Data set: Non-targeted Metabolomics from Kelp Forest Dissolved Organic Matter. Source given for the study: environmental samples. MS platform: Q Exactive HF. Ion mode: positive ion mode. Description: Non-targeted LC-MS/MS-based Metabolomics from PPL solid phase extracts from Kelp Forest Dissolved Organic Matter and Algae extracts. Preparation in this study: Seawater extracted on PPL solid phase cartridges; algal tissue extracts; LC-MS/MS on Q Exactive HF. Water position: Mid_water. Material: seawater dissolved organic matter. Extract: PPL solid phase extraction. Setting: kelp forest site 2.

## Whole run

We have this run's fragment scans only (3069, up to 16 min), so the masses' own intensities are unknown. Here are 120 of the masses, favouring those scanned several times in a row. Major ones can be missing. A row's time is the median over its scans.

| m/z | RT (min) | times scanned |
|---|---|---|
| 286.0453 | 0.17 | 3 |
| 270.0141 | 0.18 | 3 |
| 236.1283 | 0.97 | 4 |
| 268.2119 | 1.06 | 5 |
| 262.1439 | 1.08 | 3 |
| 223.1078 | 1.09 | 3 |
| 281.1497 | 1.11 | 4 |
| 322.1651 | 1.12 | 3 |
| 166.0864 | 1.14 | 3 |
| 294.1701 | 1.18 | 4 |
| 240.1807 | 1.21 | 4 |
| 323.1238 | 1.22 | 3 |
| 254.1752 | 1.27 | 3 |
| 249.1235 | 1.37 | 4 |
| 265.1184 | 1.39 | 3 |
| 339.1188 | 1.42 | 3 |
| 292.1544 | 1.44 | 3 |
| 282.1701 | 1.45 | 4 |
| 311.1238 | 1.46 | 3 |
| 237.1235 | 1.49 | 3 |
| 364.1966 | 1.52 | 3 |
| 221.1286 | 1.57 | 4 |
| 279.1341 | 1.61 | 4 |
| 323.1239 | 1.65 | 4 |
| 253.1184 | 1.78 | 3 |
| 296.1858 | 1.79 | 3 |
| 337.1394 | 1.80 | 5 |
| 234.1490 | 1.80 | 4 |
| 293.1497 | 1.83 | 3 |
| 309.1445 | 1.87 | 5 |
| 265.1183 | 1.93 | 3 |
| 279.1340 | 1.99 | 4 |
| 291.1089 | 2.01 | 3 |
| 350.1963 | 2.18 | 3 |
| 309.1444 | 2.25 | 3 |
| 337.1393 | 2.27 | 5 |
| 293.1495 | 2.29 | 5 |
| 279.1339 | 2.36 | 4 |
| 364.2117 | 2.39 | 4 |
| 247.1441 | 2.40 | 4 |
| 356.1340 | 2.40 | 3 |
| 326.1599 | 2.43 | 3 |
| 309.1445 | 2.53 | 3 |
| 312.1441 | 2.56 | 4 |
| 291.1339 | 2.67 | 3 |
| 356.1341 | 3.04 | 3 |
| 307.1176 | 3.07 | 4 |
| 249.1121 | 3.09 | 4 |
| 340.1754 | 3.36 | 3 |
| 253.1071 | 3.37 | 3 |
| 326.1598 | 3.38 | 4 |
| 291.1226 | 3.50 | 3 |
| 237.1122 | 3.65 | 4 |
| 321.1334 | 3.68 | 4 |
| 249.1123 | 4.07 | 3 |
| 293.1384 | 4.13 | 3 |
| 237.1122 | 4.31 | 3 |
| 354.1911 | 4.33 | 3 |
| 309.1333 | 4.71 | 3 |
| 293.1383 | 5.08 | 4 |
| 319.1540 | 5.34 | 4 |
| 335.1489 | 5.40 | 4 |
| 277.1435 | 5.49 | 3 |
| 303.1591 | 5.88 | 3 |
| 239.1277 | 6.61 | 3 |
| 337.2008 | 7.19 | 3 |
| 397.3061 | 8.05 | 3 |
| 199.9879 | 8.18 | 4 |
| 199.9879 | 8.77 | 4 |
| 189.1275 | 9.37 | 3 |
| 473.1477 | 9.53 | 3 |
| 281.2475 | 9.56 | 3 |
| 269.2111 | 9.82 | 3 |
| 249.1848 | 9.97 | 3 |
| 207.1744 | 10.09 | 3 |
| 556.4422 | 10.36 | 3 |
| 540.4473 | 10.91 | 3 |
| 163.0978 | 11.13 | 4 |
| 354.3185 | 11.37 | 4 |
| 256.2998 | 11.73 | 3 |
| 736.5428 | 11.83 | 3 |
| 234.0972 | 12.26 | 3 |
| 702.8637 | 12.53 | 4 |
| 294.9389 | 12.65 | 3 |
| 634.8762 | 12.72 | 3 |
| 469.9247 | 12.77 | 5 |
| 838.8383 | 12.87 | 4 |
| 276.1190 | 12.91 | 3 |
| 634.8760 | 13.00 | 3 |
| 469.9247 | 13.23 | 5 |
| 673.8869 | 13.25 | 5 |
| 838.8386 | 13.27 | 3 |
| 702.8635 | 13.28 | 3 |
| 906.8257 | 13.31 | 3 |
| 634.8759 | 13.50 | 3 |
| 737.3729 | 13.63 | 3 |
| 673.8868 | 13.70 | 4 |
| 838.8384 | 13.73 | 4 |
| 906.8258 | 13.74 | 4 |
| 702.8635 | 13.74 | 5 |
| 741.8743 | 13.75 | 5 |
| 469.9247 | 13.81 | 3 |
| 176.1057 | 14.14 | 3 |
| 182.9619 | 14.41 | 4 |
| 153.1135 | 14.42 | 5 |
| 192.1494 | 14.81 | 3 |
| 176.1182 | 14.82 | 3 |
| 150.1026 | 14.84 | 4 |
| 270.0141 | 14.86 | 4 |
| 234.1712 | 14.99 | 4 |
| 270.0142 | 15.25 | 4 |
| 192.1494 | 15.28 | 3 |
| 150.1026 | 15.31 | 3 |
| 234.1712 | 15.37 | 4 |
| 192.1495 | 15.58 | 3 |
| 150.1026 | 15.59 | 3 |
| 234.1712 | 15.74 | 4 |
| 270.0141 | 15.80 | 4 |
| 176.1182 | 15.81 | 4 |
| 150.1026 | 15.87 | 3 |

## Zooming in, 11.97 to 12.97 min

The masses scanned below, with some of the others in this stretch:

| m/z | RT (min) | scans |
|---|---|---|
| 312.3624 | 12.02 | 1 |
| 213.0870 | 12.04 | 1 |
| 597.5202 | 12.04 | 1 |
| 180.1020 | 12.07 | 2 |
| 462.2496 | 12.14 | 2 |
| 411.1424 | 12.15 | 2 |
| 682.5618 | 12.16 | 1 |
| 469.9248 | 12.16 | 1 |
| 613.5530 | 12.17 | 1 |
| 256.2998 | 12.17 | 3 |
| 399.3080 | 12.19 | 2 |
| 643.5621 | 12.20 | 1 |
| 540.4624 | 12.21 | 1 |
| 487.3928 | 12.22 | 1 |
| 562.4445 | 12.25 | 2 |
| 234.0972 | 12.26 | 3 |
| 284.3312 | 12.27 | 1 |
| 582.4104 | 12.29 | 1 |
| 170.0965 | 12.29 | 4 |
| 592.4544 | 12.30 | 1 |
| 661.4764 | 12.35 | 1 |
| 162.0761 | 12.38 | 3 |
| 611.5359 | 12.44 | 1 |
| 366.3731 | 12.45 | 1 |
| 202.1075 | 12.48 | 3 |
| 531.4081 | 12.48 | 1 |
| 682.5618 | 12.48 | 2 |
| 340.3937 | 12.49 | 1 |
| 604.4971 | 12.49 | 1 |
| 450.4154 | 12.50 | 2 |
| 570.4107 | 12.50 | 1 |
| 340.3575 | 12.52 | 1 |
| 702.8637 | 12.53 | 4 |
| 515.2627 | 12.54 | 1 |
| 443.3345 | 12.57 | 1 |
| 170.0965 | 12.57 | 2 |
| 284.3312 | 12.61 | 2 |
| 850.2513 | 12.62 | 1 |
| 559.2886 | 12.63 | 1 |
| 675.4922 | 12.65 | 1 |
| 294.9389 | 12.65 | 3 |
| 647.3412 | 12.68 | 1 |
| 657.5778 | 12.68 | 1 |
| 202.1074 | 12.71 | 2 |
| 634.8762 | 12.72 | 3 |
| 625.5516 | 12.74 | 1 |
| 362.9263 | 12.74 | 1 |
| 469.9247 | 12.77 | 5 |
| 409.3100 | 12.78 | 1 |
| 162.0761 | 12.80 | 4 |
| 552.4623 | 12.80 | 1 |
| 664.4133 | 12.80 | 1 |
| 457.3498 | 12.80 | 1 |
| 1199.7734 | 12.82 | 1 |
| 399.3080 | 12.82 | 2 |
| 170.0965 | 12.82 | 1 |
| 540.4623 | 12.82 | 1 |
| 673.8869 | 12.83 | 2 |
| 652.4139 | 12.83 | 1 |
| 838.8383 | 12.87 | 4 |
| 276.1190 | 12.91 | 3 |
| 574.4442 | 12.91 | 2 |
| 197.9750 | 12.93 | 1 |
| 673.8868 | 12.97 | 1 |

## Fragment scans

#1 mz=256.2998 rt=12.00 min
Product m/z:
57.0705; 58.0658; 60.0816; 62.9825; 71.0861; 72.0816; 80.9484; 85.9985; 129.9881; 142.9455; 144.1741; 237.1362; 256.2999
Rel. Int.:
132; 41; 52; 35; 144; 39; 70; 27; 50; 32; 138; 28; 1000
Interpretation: Composition C17H38N+; not identified further. Likely class: Organonitrogen compounds.
Peaks:
  57.0705: C4H9+
  58.0658: C3H8N+
  60.0816: C3H10N+
  71.0861: C5H11+
  72.0816: C4H10N+
  144.1741: C9H22N+
  256.2999: C17H38N+ precursor

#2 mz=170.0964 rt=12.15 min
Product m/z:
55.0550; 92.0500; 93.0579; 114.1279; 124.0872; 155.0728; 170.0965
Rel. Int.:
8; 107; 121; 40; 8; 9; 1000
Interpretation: Composition C12H12N+; not identified further. Likely class: Benzene and substituted derivatives.
Peaks:
  55.0550: C4H7+
  92.0500: C6H6N+
  93.0579: C6H7N+•
  170.0965: C12H12N+ precursor

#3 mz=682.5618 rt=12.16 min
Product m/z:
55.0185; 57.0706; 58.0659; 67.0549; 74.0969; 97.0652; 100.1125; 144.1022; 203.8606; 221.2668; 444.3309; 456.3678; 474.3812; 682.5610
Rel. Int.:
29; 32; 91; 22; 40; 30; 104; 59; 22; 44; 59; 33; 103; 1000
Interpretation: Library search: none. Formula: undetermined. Small ions: 144.1022 C7H14NO2+, 100.1125 C6H14N+, 97.0652 C6H9O+, 74.0969 C4H12N+, 55.0185 C3H3O+.

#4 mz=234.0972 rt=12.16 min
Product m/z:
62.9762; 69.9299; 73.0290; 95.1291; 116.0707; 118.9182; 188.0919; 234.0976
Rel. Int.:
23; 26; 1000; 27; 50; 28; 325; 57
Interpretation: Composition C9H16NO6+; not identified further. Likely class: Carboxylic acids and derivatives.
Peaks:
  73.0290: C3H5O2+
  116.0707: C5H10NO2+
  188.0919: C8H14NO4+
  234.0976: C9H16NO6+ precursor
Structure candidates for C9H15NO6 [M+H]+, most likely first:
  0.42 2-[bis(2-formyloxyethyl)amino]ethyl formate, O=COCCN(CCOC=O)CCOC=O
  0.05 3-[bis(2-formyloxyethyl)amino]propanoic acid, O=COCCN(CCOC=O)CCC(=O)O
  0.04 3-[bis(2-carboxyethyl)amino]propanoic acid, O=C(O)CCN(CCC(=O)O)CCC(=O)O
  0.49 something else

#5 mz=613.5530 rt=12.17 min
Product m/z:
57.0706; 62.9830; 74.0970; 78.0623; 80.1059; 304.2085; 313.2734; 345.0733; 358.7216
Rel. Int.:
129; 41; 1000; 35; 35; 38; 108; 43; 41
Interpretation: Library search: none. Candidate ion formulas, none certain: C36H73N2O5+ 0.10. Small ions: 74.0970 C4H12N+.

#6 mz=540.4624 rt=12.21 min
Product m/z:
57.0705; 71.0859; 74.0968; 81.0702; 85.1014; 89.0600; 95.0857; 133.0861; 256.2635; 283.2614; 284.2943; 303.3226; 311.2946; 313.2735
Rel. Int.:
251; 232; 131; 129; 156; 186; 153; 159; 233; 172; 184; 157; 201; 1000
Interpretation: Ion formula probably C32H62NO5+.
Peaks:
  57.0705: C4H9+
  71.0859: C5H11+
  74.0968: C4H12N+
  81.0702: C6H9+
  85.1014: C6H13+
  95.0857: C7H11+
  256.2635: C16H34NO+
  311.2946: C20H39O2+

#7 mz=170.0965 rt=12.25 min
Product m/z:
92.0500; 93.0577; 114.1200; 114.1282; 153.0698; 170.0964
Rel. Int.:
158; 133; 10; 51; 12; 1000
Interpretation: Composition C12H12N+; not identified further. Likely class: Benzene and substituted derivatives.
Peaks:
  92.0500: C6H6N+
  93.0577: C6H7N+•
  153.0698: C12H9+
  170.0964: C12H12N+ precursor

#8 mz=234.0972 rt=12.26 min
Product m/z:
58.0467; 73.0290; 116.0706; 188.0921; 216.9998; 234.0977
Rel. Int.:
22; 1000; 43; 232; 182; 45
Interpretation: C9H16NO6+; most likely C9H15NO6 as [M+H]+. No structure assigned.
Peaks:
  73.0290: C3H5O2+
  116.0706: C5H10NO2+
  188.0921: C8H14NO4+
  234.0977: C9H16NO6+ precursor

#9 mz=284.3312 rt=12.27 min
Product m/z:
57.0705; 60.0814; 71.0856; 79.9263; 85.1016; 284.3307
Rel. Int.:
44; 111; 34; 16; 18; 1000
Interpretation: C19H42N+; most likely C19H42N as [M]+. No structure assigned. Likely class: Organonitrogen compounds.
Peaks:
  57.0705: C4H9+
  60.0814: C3H10N+
  71.0856: C5H11+
  85.1016: C6H13+
  284.3307: C19H42N+ precursor

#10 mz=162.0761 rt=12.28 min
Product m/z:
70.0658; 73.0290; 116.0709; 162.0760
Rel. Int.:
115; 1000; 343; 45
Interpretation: Composition C6H12NO4+; not identified further.
Peaks:
  70.0658: C4H8N+
  73.0290: C3H5O2+
  116.0709: C5H10NO2+
  162.0760: C6H12NO4+ precursor

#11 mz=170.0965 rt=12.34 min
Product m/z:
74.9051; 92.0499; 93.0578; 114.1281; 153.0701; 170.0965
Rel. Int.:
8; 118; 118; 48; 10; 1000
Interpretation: Composition C12H12N+; not identified further. Likely class: Benzene and substituted derivatives.
Peaks:
  92.0499: C6H6N+
  93.0578: C6H7N+•
  153.0701: C12H9+
  170.0965: C12H12N+ precursor

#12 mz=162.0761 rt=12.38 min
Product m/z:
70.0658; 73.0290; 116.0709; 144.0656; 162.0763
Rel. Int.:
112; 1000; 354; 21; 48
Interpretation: Composition C6H12NO4+; not identified further.
Peaks:
  70.0658: C4H8N+
  73.0290: C3H5O2+
  116.0709: C5H10NO2+
  162.0763: C6H12NO4+ precursor

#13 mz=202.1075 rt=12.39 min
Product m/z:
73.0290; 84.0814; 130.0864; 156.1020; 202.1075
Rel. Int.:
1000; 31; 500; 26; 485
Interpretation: Composition C9H16NO4+; not identified further. Likely class: Carboxylic acids and derivatives.
Peaks:
  73.0290: C3H5O2+
  130.0864: C6H12NO2+
  202.1075: C9H16NO4+ precursor

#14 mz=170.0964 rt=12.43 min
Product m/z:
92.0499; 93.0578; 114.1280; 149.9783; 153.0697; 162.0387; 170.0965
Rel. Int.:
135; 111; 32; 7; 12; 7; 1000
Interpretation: Composition C12H12N+; not identified further. Likely class: Benzene and substituted derivatives.
Peaks:
  92.0499: C6H6N+
  93.0578: C6H7N+•
  153.0697: C12H9+
  170.0965: C12H12N+ precursor

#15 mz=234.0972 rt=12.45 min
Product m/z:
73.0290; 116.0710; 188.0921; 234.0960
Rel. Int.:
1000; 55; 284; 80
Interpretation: Composition C9H16NO6+; not identified further. Likely class: Carboxylic acids and derivatives.
Peaks:
  73.0290: C3H5O2+
  116.0710: C5H10NO2+
  188.0921: C8H14NO4+
  234.0960: C9H16NO6+ precursor
Structure candidates for C9H15NO6 [M+H]+, most likely first:
  0.42 2-[bis(2-formyloxyethyl)amino]ethyl formate, O=COCCN(CCOC=O)CCOC=O
  0.05 3-[bis(2-formyloxyethyl)amino]propanoic acid, O=COCCN(CCOC=O)CCC(=O)O
  0.04 3-[bis(2-carboxyethyl)amino]propanoic acid, O=C(O)CCN(CCC(=O)O)CCC(=O)O
  0.49 something else

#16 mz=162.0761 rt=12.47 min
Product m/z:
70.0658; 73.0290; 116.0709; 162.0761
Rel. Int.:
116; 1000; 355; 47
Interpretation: Composition C6H12NO4+; not identified further.
Peaks:
  70.0658: C4H8N+
  73.0290: C3H5O2+
  116.0709: C5H10NO2+
  162.0761: C6H12NO4+ precursor

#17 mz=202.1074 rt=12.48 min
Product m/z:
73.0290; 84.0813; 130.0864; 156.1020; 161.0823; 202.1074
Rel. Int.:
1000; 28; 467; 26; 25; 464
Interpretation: Composition C9H16NO4+; not identified further. Likely class: Carboxylic acids and derivatives.
Peaks:
  73.0290: C3H5O2+
  130.0864: C6H12NO2+
  202.1074: C9H16NO4+ precursor

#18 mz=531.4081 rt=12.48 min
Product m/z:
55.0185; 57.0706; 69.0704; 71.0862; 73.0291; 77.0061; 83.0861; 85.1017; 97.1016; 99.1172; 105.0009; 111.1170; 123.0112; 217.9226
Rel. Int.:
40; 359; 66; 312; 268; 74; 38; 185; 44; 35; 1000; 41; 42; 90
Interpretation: Likely CCCCCCCCCCCCOC(=O)CCSCCC(=O)OCCCCCCC(O)CCCCC or a close isomer (C30H58O5S, [M+H]+). Likely class: Carboxylic acids and derivatives.
Peaks:
  57.0706: C4H9+
  69.0704: C5H9+
  71.0862: C5H11+
  73.0291: C3H5O2+
  77.0061: C2H5OS+
  85.1017: C6H13+
  97.1016: C7H13+
  105.0009: C3H5O2S+
  111.1170: C8H15+
  123.0112: C3H7O3S+

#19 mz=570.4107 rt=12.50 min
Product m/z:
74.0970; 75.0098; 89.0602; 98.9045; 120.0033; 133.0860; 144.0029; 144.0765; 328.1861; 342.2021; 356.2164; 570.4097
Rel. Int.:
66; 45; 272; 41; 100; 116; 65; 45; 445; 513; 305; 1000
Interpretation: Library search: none. Formula: undetermined. Small ions: 133.0860 C6H13O3+, 89.0602 C4H9O2+, 74.0970 C4H12N+. Commonly read as 133.0860 (polyethylene glycol unit), 89.0602 (polyethylene glycol unit), though other structures fit.

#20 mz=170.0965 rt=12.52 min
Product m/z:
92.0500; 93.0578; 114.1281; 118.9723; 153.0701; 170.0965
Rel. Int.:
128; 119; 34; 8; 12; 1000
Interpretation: Composition C12H12N+; not identified further. Likely class: Benzene and substituted derivatives.
Peaks:
  92.0500: C6H6N+
  93.0578: C6H7N+•
  153.0701: C12H9+
  170.0965: C12H12N+ precursor

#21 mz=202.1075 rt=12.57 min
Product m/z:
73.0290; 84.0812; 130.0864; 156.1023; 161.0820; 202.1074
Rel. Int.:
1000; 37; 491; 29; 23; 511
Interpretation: Composition C9H16NO4+; not identified further. Likely class: Carboxylic acids and derivatives.
Peaks:
  73.0290: C3H5O2+
  130.0864: C6H12NO2+
  202.1074: C9H16NO4+ precursor

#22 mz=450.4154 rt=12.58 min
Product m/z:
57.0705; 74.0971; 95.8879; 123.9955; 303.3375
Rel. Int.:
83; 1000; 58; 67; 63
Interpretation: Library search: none. Formula: undetermined. Small ions: 74.0971 C4H12N+, 57.0705 C4H9+.

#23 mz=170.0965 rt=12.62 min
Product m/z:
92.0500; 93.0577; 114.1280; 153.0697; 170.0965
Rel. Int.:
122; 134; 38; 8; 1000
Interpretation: Composition C12H12N+; not identified further. Likely class: Benzene and substituted derivatives.
Peaks:
  92.0500: C6H6N+
  93.0577: C6H7N+•
  153.0697: C12H9+
  170.0965: C12H12N+ precursor

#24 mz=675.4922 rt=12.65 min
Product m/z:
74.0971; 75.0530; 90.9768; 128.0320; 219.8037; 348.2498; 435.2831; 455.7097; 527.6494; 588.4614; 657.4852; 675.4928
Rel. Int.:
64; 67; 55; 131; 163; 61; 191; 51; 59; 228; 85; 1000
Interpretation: C37H68N2NaO7+; most likely C37H68N2O7 as [M+Na]+. No structure assigned. Likely class: Carboxylic acids and derivatives.
Peaks:
  74.0971: C4H12N+
  128.0320: C3H7NNaO3+
  435.2831: C22H40N2NaO5+
  588.4614: C34H63NNaO5+
  675.4928: C37H68N2NaO7+ precursor
Structure candidates for C37H68N2O7 [M+Na]+, most likely first:
  0.48 CC(C)CCCCCCCC=CCCC(=O)OC(CCCCCCCCCCCC(C)C)CC(=O)NCC(=O)NC(CO)C(=O)O
  0.12 CCCCCC=CCCCCCCCC(=O)OC(CCCCCCCC)CCCCCCCC(=O)NCC(=O)NC(CO)C(=O)O
  0.40 something else

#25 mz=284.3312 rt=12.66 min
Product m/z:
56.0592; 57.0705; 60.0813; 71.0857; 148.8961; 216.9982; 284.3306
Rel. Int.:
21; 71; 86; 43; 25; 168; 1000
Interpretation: Composition C19H42N+; not identified further.

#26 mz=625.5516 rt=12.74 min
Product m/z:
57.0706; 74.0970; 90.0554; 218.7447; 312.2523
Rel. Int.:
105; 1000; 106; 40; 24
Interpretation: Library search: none. Candidate ion formulas, none certain: C37H73N2O5+ 0.57. If right, neutral C37H72N2O5, [M+H]+. Under C37H73N2O5+: fragment formulas: 90.0554 C3H8NO2+, 74.0970 C4H12N+, 57.0706 C4H9+.

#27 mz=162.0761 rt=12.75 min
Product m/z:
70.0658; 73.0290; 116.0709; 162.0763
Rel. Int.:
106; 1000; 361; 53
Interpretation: Composition C6H12NO4+; not identified further.
Peaks:
  70.0658: C4H8N+
  73.0290: C3H5O2+
  116.0709: C5H10NO2+
  162.0763: C6H12NO4+ precursor

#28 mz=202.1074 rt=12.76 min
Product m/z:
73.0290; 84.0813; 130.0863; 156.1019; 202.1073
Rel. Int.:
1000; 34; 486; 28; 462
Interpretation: Composition C9H16NO4+; not identified further. Likely class: Carboxylic acids and derivatives.
Peaks:
  73.0290: C3H5O2+
  130.0863: C6H12NO2+
  202.1073: C9H16NO4+ precursor

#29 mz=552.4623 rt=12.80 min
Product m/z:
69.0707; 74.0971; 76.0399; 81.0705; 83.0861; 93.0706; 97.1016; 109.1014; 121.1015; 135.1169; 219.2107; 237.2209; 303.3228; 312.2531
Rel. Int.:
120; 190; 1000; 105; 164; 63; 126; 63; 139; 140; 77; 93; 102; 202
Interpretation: C33H62NO5+; most likely C33H61NO5 as [M+H]+. No structure assigned. Likely class: Carboxylic acids and derivatives.
Peaks:
  69.0707: C5H9+
  74.0971: C4H12N+
  76.0399: C2H6NO2+
  81.0705: C6H9+
  83.0861: C6H11+
  93.0706: C7H9+
  97.1016: C7H13+
  109.1014: C8H13+
  121.1015: C9H13+
  135.1169: C10H15+
  219.2107: C16H27+
Structure candidates for C33H61NO5 [M+H]+, most likely first:
  0.18 CC(C)CCCCCCCC=CCCC(=O)OC(CCCCCCCCCCC(C)C)CC(=O)NCC(=O)O
  0.06 2-[8-[(Z)-pentadec-9-enoyl]oxyhexadecanoylamino]acetic acid, CCCCCC=CCCCCCCCC(=O)OC(CCCCCCCC)CCCCCCC(=O)NCC(=O)O
  0.03 2-[8-[(Z)-hexadec-9-enoyl]oxypentadecanoylamino]acetic acid, CCCCCCC=CCCCCCCCC(=O)OC(CCCCCCC)CCCCCCC(=O)NCC(=O)O
  0.73 something else

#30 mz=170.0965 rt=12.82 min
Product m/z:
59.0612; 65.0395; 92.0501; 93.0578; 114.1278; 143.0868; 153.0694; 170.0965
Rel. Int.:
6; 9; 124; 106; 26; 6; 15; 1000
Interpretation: Composition C12H12N+; not identified further. Likely class: Benzene and substituted derivatives.
Peaks:
  65.0395: C5H5+
  92.0501: C6H6N+
  93.0578: C6H7N+•
  143.0868: C11H11+
  153.0694: C12H9+
  170.0965: C12H12N+ precursor

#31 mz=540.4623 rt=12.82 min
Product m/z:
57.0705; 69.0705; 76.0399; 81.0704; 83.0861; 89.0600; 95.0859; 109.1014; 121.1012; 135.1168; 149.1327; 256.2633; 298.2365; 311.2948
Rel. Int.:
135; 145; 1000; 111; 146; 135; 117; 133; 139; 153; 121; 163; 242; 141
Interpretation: [M+H]+ of C32H61NO5; a weak lead is CC(C)CCCCCCCCCCCC(=O)OC(CCCCCCCCCC(C)C)CC(=O)NCC(=O)O or something close to it. Likely class: Carboxylic acids and derivatives.
Peaks:
  57.0705: C4H9+
  69.0705: C5H9+
  76.0399: C2H6NO2+
  81.0704: C6H9+
  83.0861: C6H11+
  95.0859: C7H11+
  109.1014: C8H13+
  121.1012: C9H13+
  135.1168: C10H15+
  149.1327: C11H17+
  256.2633: C16H34NO+
  311.2948: C20H39O2+
Structure candidates for C32H61NO5 [M+H]+, most likely first:
  0.34 CC(C)CCCCCCCCCCCC(=O)OC(CCCCCCCCCC(C)C)CC(=O)NCC(=O)O
  0.12 2-(8-pentadecanoyloxypentadecanoylamino)acetic acid, CCCCCCCCCCCCCCC(=O)OC(CCCCCCC)CCCCCCC(=O)NCC(=O)O
  0.54 something else

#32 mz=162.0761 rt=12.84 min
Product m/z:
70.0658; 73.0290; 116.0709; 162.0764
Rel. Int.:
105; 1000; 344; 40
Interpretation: Composition C6H12NO4+; not identified further.
Peaks:
  70.0658: C4H8N+
  73.0290: C3H5O2+
  116.0709: C5H10NO2+
  162.0764: C6H12NO4+ precursor

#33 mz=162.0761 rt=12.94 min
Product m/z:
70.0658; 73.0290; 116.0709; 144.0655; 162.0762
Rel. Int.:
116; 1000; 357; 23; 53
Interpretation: Composition C6H12NO4+; not identified further.
Peaks:
  70.0658: C4H8N+
  73.0290: C3H5O2+
  116.0709: C5H10NO2+
  162.0762: C6H12NO4+ precursor

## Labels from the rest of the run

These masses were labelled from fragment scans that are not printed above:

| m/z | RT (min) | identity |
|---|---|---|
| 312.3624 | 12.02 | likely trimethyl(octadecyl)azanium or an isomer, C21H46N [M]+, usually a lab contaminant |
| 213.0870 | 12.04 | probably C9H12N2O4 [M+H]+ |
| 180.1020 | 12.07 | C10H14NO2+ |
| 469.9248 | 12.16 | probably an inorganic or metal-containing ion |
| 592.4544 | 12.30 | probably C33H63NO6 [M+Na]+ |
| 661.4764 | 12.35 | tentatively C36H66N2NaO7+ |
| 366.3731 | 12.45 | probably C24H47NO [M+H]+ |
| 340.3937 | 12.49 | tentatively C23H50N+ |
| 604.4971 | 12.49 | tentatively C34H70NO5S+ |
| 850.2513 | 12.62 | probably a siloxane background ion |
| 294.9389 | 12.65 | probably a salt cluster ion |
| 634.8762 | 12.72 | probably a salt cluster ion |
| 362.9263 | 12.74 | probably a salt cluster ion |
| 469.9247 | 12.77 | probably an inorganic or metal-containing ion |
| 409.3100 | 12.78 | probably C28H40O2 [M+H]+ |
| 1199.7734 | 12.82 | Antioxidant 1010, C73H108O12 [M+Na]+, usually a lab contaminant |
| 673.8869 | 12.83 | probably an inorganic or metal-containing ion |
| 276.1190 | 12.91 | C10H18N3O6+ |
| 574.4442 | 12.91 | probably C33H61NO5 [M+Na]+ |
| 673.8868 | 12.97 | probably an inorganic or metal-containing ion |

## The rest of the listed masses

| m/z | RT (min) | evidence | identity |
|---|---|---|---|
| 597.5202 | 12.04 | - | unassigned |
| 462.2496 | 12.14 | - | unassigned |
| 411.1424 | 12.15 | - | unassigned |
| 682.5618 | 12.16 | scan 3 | unassigned |
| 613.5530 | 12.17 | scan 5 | unassigned |
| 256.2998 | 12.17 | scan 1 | C17H38N+ |
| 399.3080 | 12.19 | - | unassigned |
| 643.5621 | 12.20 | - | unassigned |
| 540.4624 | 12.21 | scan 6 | tentatively C32H62NO5+ |
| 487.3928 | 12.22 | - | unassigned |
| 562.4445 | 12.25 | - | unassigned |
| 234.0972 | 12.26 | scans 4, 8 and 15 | probably C9H15NO6 [M+H]+ |
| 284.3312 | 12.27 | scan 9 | probably C19H42N [M]+ |
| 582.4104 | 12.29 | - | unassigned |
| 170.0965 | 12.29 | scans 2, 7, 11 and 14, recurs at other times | C12H12N+ (perhaps background, or a peak's tail) |
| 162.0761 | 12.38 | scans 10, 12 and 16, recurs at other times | C6H12NO4+ (perhaps background, or a peak's tail) |
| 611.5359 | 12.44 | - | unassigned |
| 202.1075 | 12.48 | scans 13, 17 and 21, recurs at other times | C9H16NO4+ (perhaps background, or a peak's tail) |
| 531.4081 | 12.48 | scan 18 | likely CCCCCCCCCCCCOC(=O)CCSCCC(=O)OCCCCCCC(O)CCCCC or an isomer, C30H58O5S [M+H]+, usually a lab contaminant |
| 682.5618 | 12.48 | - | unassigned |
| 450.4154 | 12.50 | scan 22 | unassigned |
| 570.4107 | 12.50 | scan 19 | unassigned |
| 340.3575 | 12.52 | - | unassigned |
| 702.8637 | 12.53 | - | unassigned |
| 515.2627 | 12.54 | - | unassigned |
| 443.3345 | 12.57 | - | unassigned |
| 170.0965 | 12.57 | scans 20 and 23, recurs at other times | C12H12N+ (perhaps background, or a peak's tail) |
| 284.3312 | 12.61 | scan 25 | probably C19H42N+ |
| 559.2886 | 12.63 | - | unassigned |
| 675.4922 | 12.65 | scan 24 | probably C37H68N2O7 [M+Na]+ |
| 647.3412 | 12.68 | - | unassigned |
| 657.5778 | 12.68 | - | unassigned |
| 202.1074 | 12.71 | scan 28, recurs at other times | C9H16NO4+ (perhaps background, or a peak's tail) |
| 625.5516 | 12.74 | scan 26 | unassigned |
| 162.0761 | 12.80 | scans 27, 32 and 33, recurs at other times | C6H12NO4+ (perhaps background, or a peak's tail) |
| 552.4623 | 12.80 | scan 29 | probably C33H61NO5 [M+H]+ |
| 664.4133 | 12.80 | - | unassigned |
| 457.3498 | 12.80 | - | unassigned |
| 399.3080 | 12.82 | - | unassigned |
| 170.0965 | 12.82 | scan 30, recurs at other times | C12H12N+ (perhaps background, or a peak's tail) |
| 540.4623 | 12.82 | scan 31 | tentatively CC(C)CCCCCCCCCCCC(=O)OC(CCCCCCCCCC(C)C)CC(=O)NCC(=O)O or an isomer, C32H61NO5 [M+H]+ |
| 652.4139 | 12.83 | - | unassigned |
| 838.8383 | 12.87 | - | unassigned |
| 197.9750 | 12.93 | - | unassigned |